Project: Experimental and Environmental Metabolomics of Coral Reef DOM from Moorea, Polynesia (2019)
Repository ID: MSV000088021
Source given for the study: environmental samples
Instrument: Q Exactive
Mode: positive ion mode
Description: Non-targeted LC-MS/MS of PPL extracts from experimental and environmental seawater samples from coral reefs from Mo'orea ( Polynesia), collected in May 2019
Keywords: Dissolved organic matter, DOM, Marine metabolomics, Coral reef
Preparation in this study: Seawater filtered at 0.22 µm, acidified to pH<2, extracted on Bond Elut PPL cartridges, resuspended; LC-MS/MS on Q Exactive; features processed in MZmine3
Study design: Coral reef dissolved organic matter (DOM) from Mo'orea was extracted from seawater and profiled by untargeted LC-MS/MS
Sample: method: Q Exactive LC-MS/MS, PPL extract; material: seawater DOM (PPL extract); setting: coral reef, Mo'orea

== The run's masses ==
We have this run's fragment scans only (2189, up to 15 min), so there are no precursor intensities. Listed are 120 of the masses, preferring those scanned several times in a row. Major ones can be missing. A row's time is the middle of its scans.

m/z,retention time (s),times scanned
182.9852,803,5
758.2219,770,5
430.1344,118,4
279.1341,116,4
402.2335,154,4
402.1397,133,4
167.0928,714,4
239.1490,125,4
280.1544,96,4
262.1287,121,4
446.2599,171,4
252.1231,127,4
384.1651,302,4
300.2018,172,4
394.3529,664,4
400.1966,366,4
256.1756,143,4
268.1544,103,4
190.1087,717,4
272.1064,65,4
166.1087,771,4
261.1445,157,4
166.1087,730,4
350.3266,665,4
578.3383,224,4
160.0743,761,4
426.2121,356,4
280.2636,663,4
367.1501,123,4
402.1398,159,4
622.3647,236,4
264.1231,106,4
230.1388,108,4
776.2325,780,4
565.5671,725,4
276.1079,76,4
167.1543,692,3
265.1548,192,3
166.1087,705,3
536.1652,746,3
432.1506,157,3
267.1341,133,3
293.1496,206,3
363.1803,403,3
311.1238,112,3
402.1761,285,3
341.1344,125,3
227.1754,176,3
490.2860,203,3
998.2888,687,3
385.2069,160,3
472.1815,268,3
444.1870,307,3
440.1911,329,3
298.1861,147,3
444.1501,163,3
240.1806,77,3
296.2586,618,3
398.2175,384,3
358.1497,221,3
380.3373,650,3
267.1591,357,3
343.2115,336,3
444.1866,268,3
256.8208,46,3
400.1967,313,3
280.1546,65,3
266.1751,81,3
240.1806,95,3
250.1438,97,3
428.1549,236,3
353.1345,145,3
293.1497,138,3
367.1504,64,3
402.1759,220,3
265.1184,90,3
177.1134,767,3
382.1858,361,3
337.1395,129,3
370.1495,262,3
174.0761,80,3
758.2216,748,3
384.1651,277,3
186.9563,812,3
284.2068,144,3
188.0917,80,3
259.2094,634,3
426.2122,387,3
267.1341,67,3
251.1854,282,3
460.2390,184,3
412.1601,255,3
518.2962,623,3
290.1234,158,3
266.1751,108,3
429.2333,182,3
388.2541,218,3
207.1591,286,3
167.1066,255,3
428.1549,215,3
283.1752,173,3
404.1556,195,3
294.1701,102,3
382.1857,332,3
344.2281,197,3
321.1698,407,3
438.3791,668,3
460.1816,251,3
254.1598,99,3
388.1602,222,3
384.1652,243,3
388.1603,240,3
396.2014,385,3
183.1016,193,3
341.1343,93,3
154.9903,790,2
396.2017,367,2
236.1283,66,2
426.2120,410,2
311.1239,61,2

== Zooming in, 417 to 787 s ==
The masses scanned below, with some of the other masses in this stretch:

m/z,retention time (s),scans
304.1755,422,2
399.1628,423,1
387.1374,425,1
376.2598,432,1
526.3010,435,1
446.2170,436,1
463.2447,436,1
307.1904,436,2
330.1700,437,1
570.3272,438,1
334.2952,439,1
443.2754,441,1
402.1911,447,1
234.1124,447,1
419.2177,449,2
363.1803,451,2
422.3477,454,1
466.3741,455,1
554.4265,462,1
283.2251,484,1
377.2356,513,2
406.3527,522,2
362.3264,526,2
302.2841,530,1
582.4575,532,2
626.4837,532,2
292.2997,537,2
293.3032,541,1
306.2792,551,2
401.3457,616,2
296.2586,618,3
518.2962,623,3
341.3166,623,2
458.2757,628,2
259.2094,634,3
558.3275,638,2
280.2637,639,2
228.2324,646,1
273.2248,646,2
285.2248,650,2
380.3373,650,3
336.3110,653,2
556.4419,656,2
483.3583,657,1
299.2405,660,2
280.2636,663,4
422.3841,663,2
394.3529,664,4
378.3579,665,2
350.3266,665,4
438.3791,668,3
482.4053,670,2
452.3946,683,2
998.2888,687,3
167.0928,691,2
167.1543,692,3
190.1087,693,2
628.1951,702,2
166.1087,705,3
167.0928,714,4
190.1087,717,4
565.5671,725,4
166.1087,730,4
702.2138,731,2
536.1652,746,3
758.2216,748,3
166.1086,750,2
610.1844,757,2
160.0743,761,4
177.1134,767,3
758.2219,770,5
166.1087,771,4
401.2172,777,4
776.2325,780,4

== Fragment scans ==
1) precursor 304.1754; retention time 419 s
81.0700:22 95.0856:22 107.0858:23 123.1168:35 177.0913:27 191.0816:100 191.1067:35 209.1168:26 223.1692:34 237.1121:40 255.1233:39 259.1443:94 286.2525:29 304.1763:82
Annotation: C14H26NO6+; most likely C14H22O6 as [M+NH4]+. No structure assigned. (p = 0.96).
Peaks:
- 304.1763: C14H26NO6+ (precursor)
- 255.1233: C13H19O5+
- 237.1121: C13H17O4+
- 209.1168: C12H17O3+
- 191.1067: C12H15O2+
- 177.0913: C11H13O2+
- 123.1168: C9H15+ loss of C5H11NO6
- 107.0858: C8H11+ loss of C6H15NO6
- 95.0856: C7H11+
- 81.0700: C6H9+

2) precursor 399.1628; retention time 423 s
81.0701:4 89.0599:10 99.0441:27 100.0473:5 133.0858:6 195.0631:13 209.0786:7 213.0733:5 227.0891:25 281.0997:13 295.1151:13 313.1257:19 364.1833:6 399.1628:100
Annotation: C17H28NaO9+; most likely C17H28O9 as [M+Na]+. No structure assigned. (p = 0.94).
Peaks:
- 399.1628: C17H28NaO9+ (precursor)
- 313.1257: C13H22NaO7+ loss of C4H6O2
- 295.1151: C13H20NaO6+ loss of C4H8O3
- 281.0997: C12H18NaO6+ loss of C5H10O3
- 227.0891: C9H16NaO5+ loss of C8H12O4
- 213.0733: C8H14NaO5+ loss of C9H14O4
- 209.0786: C9H14NaO4+ loss of C8H14O5
- 195.0631: C8H12NaO4+
- 133.0858: C6H13O3+
- 99.0441: C5H7O2+
- 89.0599: C4H9O2+
- 81.0701: C6H9+
Structure candidates for C17H28O9 [M+Na]+, most likely first:
- COC(=O)CC(C)OC(=O)CC(C)OC(=O)CC(C)OC(=O)CC(C)O (in silico) (10%)
- none of these (90%)

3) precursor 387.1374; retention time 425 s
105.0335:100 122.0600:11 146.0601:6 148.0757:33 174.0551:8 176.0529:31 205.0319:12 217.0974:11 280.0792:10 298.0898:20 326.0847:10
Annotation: C20H23N2O4S+; most likely C20H22N2O4S as [M+H]+. No structure assigned. (p = 0.90).
Peaks:
- 326.0847: C18H16NO3S+ loss of C2H7NO
- 298.0898: C17H16NO2S+ loss of C3H7NO2
- 280.0792: C17H14NOS+ loss of C3H9NO3
- 217.0974: C12H13N2O2+ loss of C8H10O2S
- 205.0319: C11H9O2S+ loss of C9H14N2O2
- 176.0529: C10H10NS+
- 174.0551: C10H8NO2+
- 148.0757: C9H10NO+
- 146.0601: C9H8NO+
- 122.0600: C7H8NO+
- 105.0335: C7H5O+

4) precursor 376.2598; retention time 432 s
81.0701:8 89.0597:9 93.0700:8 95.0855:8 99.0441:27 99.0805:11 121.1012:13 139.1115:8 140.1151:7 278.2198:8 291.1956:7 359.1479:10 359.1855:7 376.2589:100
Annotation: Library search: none. No confident formula. Small ions: 139.1115 C9H15O+, 121.1012 C9H13+, 99.0805 C6H11O+, 99.0441 C5H7O2+, 95.0855 C7H11+, 93.0700 C7H9+, 89.0597 C4H9O2+, 81.0701 C6H9+. Often a marker: 89.0597 (polyethylene glycol unit); isomers are possible.

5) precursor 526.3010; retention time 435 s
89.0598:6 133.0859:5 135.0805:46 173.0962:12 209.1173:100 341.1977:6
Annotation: C27H44NO9+; most likely C27H40O9 as [M+NH4]+. No structure assigned. (p = 1.00). Likely class: Benzene and substituted derivatives.
Peaks:
- 209.1173: C12H17O3+
- 173.0962: C12H13O+
- 135.0805: C9H11O+
- 133.0859: C6H13O3+
- 89.0598: C4H9O2+
Structure candidates for C27H40O9 [M+NH4]+, most likely first:
- CC(C)(c1ccc(OCC(O)CO)cc1)c1ccc(OCC(O)COCCOCCOCCO)cc1 (in silico) (16%)
- none of these (84%)

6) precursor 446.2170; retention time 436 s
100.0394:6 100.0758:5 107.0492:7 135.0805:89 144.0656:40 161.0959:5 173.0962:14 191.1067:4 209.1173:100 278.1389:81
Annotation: Composition C24H32NO7+; not identified further. (p = 0.98).
Peaks:
- 278.1389: C15H20NO4+ loss of C9H12O3
- 209.1173: C12H17O3+
- 191.1067: C12H15O2+
- 173.0962: C12H13O+
- 161.0959: C11H13O+
- 144.0656: C6H10NO3+
- 135.0805: C9H11O+
- 107.0492: C7H7O+
- 100.0758: C5H10NO+
- 100.0394: C4H6NO2+

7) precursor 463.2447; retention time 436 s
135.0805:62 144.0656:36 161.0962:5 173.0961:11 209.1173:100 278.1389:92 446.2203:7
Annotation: C24H35N2O7+; most likely C24H31NO7 as [M+NH4]+. No structure assigned. (p = 0.92).
Peaks:
- 278.1389: C15H20NO4+ loss of C9H15NO3
- 209.1173: C12H17O3+
- 173.0961: C12H13O+
- 161.0962: C11H13O+
- 144.0656: C6H10NO3+
- 135.0805: C9H11O+

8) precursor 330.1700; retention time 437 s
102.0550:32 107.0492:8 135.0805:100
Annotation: C19H24NO4+; most likely C19H23NO4 as [M+H]+. No structure assigned. (p = 0.98). Likely class: Benzene and substituted derivatives.
Peaks:
- 135.0805: C9H11O+ loss of C10H13NO3
- 107.0492: C7H7O+
- 102.0550: C4H8NO2+
Structure candidates for C19H23NO4 [M+H]+, most likely first:
- CC(C)(c1ccc(O)cc1)c1ccc(OCC(O)CNC=O)cc1 (in silico) (20%)
- none of these (80%)

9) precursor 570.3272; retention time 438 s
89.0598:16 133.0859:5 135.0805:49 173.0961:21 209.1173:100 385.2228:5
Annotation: Best ion formula, uncertain: C29H48NO10+. (p = 0.60).
Peaks:
- 385.2228: C20H33O7+ loss of C9H15NO3
- 209.1173: C12H17O3+
- 173.0961: C12H13O+
- 135.0805: C9H11O+
- 133.0859: C6H13O3+
- 89.0598: C4H9O2+

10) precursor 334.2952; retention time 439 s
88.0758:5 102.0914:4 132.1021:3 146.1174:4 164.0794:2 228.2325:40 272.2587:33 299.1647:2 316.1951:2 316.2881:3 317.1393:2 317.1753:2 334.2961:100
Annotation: Composition C18H40NO4+; not identified further. (p = 0.97).
Peaks:
- 334.2961: C18H40NO4+ (precursor)
- 272.2587: C16H34NO2+ loss of C2H6O2
- 228.2325: C14H30NO+ loss of C4H10O3
- 146.1174: C7H16NO2+ loss of C11H24O2
- 132.1021: C6H14NO2+
- 102.0914: C5H12NO+
- 88.0758: C4H10NO+

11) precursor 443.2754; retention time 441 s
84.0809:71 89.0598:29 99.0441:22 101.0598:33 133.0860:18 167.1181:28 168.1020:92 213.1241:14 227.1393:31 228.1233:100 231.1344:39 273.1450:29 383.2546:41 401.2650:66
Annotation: C22H39N2O7+; most likely C22H38N2O7 as [M+H]+. No structure assigned. (p = 0.85).
Peaks:
- 401.2650: C20H37N2O6+ loss of C2H2O
- 383.2546: C20H35N2O5+ loss of C2H4O2
- 273.1450: C12H21N2O5+ loss of C10H18O2
- 231.1344: C10H19N2O4+
- 228.1233: C11H18NO4+
- 227.1393: C11H19N2O3+
- 213.1241: C10H17N2O3+
- 168.1020: C9H14NO2+
- 167.1181: C9H15N2O+
- 133.0860: C6H13O3+
- 101.0598: C5H9O2+
- 99.0441: C5H7O2+
- 89.0598: C4H9O2+
- 84.0809: C5H10N+

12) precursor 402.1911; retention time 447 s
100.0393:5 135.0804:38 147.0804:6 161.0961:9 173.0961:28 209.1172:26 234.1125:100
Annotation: Composition C22H28NO6+; not identified further. (p = 0.98). Likely class: Benzene and substituted derivatives.
Peaks:
- 234.1125: C13H16NO3+ loss of C9H12O3
- 209.1172: C12H17O3+ loss of C10H11NO3
- 173.0961: C12H13O+
- 161.0961: C11H13O+
- 147.0804: C10H11O+
- 135.0804: C9H11O+
- 100.0393: C4H6NO2+

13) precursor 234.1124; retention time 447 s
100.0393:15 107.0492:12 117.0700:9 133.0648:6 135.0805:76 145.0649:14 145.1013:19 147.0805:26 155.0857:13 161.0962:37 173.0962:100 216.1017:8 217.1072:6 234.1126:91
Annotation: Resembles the [M+H]+ spectrum of Metaxalone (Cc1cc(C)cc(OCC2CNC(=O)O2)c1, m/z 222.1125); the precursor differs by +C. Likely C13H15NO3, observed as [M+H]+. The scaffold is a hypothesis.
Peaks:
- 234.1126: C13H16NO3+ (precursor)
- 173.0962: C12H13O+ loss of CH3NO2
- 161.0962: C11H13O+ loss of C2H3NO2
- 155.0857: C12H11+ loss of CH5NO3
- 147.0805: C10H11O+ loss of C3H5NO2
- 145.1013: C11H13+ loss of C2H3NO3
- 145.0649: C10H9O+ loss of C3H7NO2
- 135.0805: C9H11O+ loss of C4H5NO2
- 117.0700: C9H9+ loss of C4H7NO3
- 107.0492: C7H7O+ loss of C6H9NO2
- 100.0393: C4H6NO2+ loss of C9H10O

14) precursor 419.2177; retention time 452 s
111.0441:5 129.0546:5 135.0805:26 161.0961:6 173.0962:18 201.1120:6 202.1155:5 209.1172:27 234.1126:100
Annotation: C22H31N2O6+; most likely C22H27NO6 as [M+NH4]+. No structure assigned. (p = 0.97).
Peaks:
- 234.1126: C13H16NO3+ loss of C9H15NO3
- 209.1172: C12H17O3+
- 201.1120: C10H17O4+
- 173.0962: C12H13O+
- 161.0961: C11H13O+
- 135.0805: C9H11O+
- 129.0546: C6H9O3+
- 111.0441: C6H7O2+
Structure candidates for C22H27NO6 [M+NH4]+, most likely first:
- CC(C)(c1ccc(OCC(O)CO)cc1)c1ccc(OCC2CNC(=O)O2)cc1 (in silico) (19%)
- none of these (81%)

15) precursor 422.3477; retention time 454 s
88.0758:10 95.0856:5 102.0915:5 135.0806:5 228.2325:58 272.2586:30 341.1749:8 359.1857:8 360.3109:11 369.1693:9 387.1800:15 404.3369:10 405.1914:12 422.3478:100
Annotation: C22H48NO6+; most likely C22H47NO6 as [M+H]+. No structure assigned. (p = 0.74).
Peaks:
- 422.3478: C22H48NO6+ (precursor)
- 404.3369: C22H46NO5+ loss of H2O
- 360.3109: C20H42NO4+ loss of C2H6O2
- 272.2586: C16H34NO2+ loss of C6H14O4
- 228.2325: C14H30NO+ loss of C8H18O5
- 135.0806: C9H11O+
- 102.0915: C5H12NO+
- 95.0856: C7H11+
- 88.0758: C4H10NO+

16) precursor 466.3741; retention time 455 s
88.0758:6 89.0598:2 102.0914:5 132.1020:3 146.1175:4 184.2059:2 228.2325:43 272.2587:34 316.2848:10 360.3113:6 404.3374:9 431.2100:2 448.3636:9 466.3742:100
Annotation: Best ion formula, uncertain: C24H52NO7+. (p = 0.51).
Peaks:
- 466.3742: C24H52NO7+ (precursor)
- 448.3636: C24H50NO6+ loss of H2O
- 404.3374: C22H46NO5+ loss of C2H6O2
- 360.3113: C20H42NO4+ loss of C4H10O3
- 316.2848: C18H38NO3+ loss of C6H14O4
- 272.2587: C16H34NO2+ loss of C8H18O5
- 228.2325: C14H30NO+
- 184.2059: C12H26N+
- 146.1175: C7H16NO2+
- 132.1020: C6H14NO2+
- 102.0914: C5H12NO+
- 88.0758: C4H10NO+

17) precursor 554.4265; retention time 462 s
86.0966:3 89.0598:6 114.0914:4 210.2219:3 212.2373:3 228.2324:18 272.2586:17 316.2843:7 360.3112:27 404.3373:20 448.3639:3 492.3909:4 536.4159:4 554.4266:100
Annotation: C28H60NO9+; most likely C28H59NO9 as [M+H]+. No structure assigned. (p = 0.76).
Peaks:
- 554.4266: C28H60NO9+ (precursor)
- 536.4159: C28H58NO8+ loss of H2O
- 492.3909: C26H54NO7+ loss of C2H6O2
- 448.3639: C24H50NO6+ loss of C4H10O3
- 404.3373: C22H46NO5+ loss of C6H14O4
- 360.3112: C20H42NO4+ loss of C8H18O5
- 316.2843: C18H38NO3+
- 272.2586: C16H34NO2+
- 228.2324: C14H30NO+
- 212.2373: C14H30N+
- 210.2219: C14H28N+
- 114.0914: C6H12NO+
- 89.0598: C4H9O2+
- 86.0966: C5H12N+
Structure candidates for C28H59NO9 [M+H]+, most likely first:
- CCCCCCCCCCN(CCOCCOCCOCCO)CCOCCOCCOCCOCCO (in silico) (21%)
- none of these (79%)

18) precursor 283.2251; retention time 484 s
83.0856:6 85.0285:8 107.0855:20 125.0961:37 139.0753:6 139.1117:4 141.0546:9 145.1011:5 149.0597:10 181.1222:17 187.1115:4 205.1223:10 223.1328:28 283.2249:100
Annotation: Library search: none. No confident formula. Small ions: 141.0546 C7H9O3+, 139.1117 C9H15O+, 125.0961 C8H13O+, 107.0855 C8H11+, 85.0285 C4H5O2+, 83.0856 C6H11+.

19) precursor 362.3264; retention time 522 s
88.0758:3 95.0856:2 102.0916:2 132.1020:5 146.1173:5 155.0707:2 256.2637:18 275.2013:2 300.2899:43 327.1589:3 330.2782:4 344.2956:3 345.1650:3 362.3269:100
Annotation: C20H44NO4+; most likely C20H43NO4 as [M+H]+. No structure assigned. (p = 0.73).
Peaks:
- 362.3269: C20H44NO4+ (precursor)
- 300.2899: C18H38NO2+ loss of C2H6O2
- 256.2637: C16H34NO+ loss of C4H10O3
- 146.1173: C7H16NO2+
- 132.1020: C6H14NO2+
- 102.0916: C5H12NO+
- 95.0856: C7H11+
- 88.0758: C4H10NO+

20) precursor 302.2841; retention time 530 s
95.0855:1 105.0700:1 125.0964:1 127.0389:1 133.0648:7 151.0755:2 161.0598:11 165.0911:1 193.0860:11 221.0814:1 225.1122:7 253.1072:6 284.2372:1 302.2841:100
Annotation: Best ion formula, uncertain: C21H36N+. This ion alone may not settle the call.

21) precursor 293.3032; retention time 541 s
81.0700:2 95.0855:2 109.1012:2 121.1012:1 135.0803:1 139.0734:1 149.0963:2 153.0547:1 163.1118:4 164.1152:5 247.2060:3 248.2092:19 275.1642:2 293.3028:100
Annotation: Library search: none. No confident formula. Small ions: 81.0700 C6H9+.

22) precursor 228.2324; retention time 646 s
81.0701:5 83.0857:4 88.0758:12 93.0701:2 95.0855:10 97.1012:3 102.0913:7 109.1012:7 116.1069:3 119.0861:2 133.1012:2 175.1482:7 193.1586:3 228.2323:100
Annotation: [M+H]+ of C14H29NO; a weak lead is Tetradecanamide, CCCCCCCCCCCCCC(N)=O or something close to it. (p = 0.69).
Peaks:
- 228.2323: C14H30NO+ (precursor)
- 116.1069: C6H14NO+ loss of C8H16
- 109.1012: C8H13+
- 102.0913: C5H12NO+ loss of C9H18
- 97.1012: C7H13+ loss of C7H17NO
- 95.0855: C7H11+
- 93.0701: C7H9+
- 88.0758: C4H10NO+ loss of C10H20
- 83.0857: C6H11+ loss of C8H19NO
- 81.0701: C6H9+

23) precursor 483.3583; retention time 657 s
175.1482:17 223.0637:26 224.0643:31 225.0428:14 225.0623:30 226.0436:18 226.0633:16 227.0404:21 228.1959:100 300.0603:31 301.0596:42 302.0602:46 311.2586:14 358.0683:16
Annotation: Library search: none. No confident formula.

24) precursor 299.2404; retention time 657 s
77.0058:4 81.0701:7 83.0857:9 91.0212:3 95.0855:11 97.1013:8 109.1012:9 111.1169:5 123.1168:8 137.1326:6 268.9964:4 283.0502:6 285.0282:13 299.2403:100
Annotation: C18H35OS+; most likely C18H34OS as [M+H]+. No structure assigned. (p = 0.89).
Peaks:
- 299.2403: C18H35OS+ (precursor)
- 137.1326: C10H17+ loss of C8H18OS
- 123.1168: C9H15+ loss of C9H20OS
- 111.1169: C8H15+ loss of C10H20OS
- 109.1012: C8H13+ loss of C10H22OS
- 97.1013: C7H13+
- 95.0855: C7H11+
- 91.0212: C3H7OS+
- 83.0857: C6H11+
- 81.0701: C6H9+
- 77.0058: C2H5OS+

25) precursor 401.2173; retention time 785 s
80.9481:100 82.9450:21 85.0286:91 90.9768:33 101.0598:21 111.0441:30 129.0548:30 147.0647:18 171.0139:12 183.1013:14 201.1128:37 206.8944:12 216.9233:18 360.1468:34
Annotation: Composition C20H33O8+; not identified further. A better scan would help confirm this. (p = 0.98).
Peaks:
- 201.1128: C10H17O4+
- 183.1013: C10H15O3+
- 147.0647: C6H11O4+
- 129.0548: C6H9O3+
- 111.0441: C6H7O2+
- 101.0598: C5H9O2+
- 85.0286: C4H5O2+

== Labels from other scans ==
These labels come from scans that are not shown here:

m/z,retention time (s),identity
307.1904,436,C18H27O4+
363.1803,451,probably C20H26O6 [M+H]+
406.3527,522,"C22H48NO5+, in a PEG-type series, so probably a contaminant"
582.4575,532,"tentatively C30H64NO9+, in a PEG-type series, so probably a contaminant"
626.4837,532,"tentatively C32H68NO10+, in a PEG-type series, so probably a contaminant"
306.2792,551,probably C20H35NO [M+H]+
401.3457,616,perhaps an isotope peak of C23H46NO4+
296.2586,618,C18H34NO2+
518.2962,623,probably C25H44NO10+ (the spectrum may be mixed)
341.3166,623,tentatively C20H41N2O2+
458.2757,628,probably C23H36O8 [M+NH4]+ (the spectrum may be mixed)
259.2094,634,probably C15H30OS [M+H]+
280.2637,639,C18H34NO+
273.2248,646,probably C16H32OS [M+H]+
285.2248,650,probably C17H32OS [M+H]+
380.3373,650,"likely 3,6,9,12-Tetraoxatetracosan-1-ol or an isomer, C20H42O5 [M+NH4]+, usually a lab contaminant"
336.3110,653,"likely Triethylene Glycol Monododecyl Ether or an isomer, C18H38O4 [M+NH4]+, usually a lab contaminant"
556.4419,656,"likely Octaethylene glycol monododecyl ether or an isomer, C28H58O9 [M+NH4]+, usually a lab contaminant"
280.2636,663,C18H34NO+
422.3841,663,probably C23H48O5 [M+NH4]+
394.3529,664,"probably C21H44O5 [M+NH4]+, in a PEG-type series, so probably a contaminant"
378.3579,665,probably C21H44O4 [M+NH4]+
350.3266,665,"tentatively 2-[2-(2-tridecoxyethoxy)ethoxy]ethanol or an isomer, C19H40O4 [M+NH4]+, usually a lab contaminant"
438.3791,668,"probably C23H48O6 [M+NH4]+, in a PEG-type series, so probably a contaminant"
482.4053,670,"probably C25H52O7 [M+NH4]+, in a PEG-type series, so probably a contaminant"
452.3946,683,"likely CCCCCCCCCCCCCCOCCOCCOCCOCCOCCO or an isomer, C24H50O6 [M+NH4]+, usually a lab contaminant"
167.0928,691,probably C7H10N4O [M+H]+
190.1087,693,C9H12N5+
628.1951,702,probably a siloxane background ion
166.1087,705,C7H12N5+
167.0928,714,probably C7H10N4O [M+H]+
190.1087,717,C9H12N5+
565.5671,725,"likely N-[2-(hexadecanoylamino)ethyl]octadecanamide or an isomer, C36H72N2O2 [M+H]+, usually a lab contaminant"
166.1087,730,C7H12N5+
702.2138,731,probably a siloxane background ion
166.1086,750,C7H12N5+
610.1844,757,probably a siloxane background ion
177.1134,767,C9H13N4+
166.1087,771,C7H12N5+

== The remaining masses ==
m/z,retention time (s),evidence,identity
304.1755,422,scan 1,probably C14H22O6 [M+NH4]+
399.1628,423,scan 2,probably C17H28O9 [M+Na]+
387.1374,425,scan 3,probably C20H22N2O4S [M+H]+
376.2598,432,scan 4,unknown
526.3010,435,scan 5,probably C27H40O9 [M+NH4]+
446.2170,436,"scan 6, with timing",probably [M+H]+ of the molecule that gives 463.2447 (C24H31NO7)
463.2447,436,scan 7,probably C24H31NO7 [M+NH4]+
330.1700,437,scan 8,probably C19H23NO4 [M+H]+
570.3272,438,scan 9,tentatively C29H48NO10+
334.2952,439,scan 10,C18H40NO4+
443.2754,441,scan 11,probably C22H38N2O7 [M+H]+
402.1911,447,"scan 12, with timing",probably [M+H]+ of the molecule that gives 419.2177 (C22H27NO6)
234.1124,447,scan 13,probably C13H15NO3 [M+H]+
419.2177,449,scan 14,probably C22H27NO6 [M+NH4]+
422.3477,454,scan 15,probably C22H47NO6 [M+H]+
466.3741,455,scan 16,tentatively C24H52NO7+
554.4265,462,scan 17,probably C28H59NO9 [M+H]+
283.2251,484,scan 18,unknown
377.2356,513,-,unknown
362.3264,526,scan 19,"probably C20H43NO4 [M+H]+, in a PEG-type series, so probably a contaminant"
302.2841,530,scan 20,tentatively C21H36N+
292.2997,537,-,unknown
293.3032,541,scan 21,unknown
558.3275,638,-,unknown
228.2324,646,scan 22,"tentatively Tetradecanamide or an isomer, C14H29NO [M+H]+, usually a lab contaminant"
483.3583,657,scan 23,unknown
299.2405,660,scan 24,probably C18H34OS [M+H]+
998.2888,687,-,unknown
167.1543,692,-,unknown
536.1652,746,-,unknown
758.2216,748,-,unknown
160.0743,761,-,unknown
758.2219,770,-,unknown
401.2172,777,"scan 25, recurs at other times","probably C20H33O8+ (perhaps background, or a peak's tail)"
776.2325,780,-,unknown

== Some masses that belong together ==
- At 436 s, 2 masses probably come from one molecule, C24H31NO7: 463.2447 [M+NH4]+ and 446.2170 [M+H]+.
- At 449 s, 2 masses probably come from one molecule, C22H27NO6: 419.2177 [M+NH4]+ and 402.1911 [M+H]+.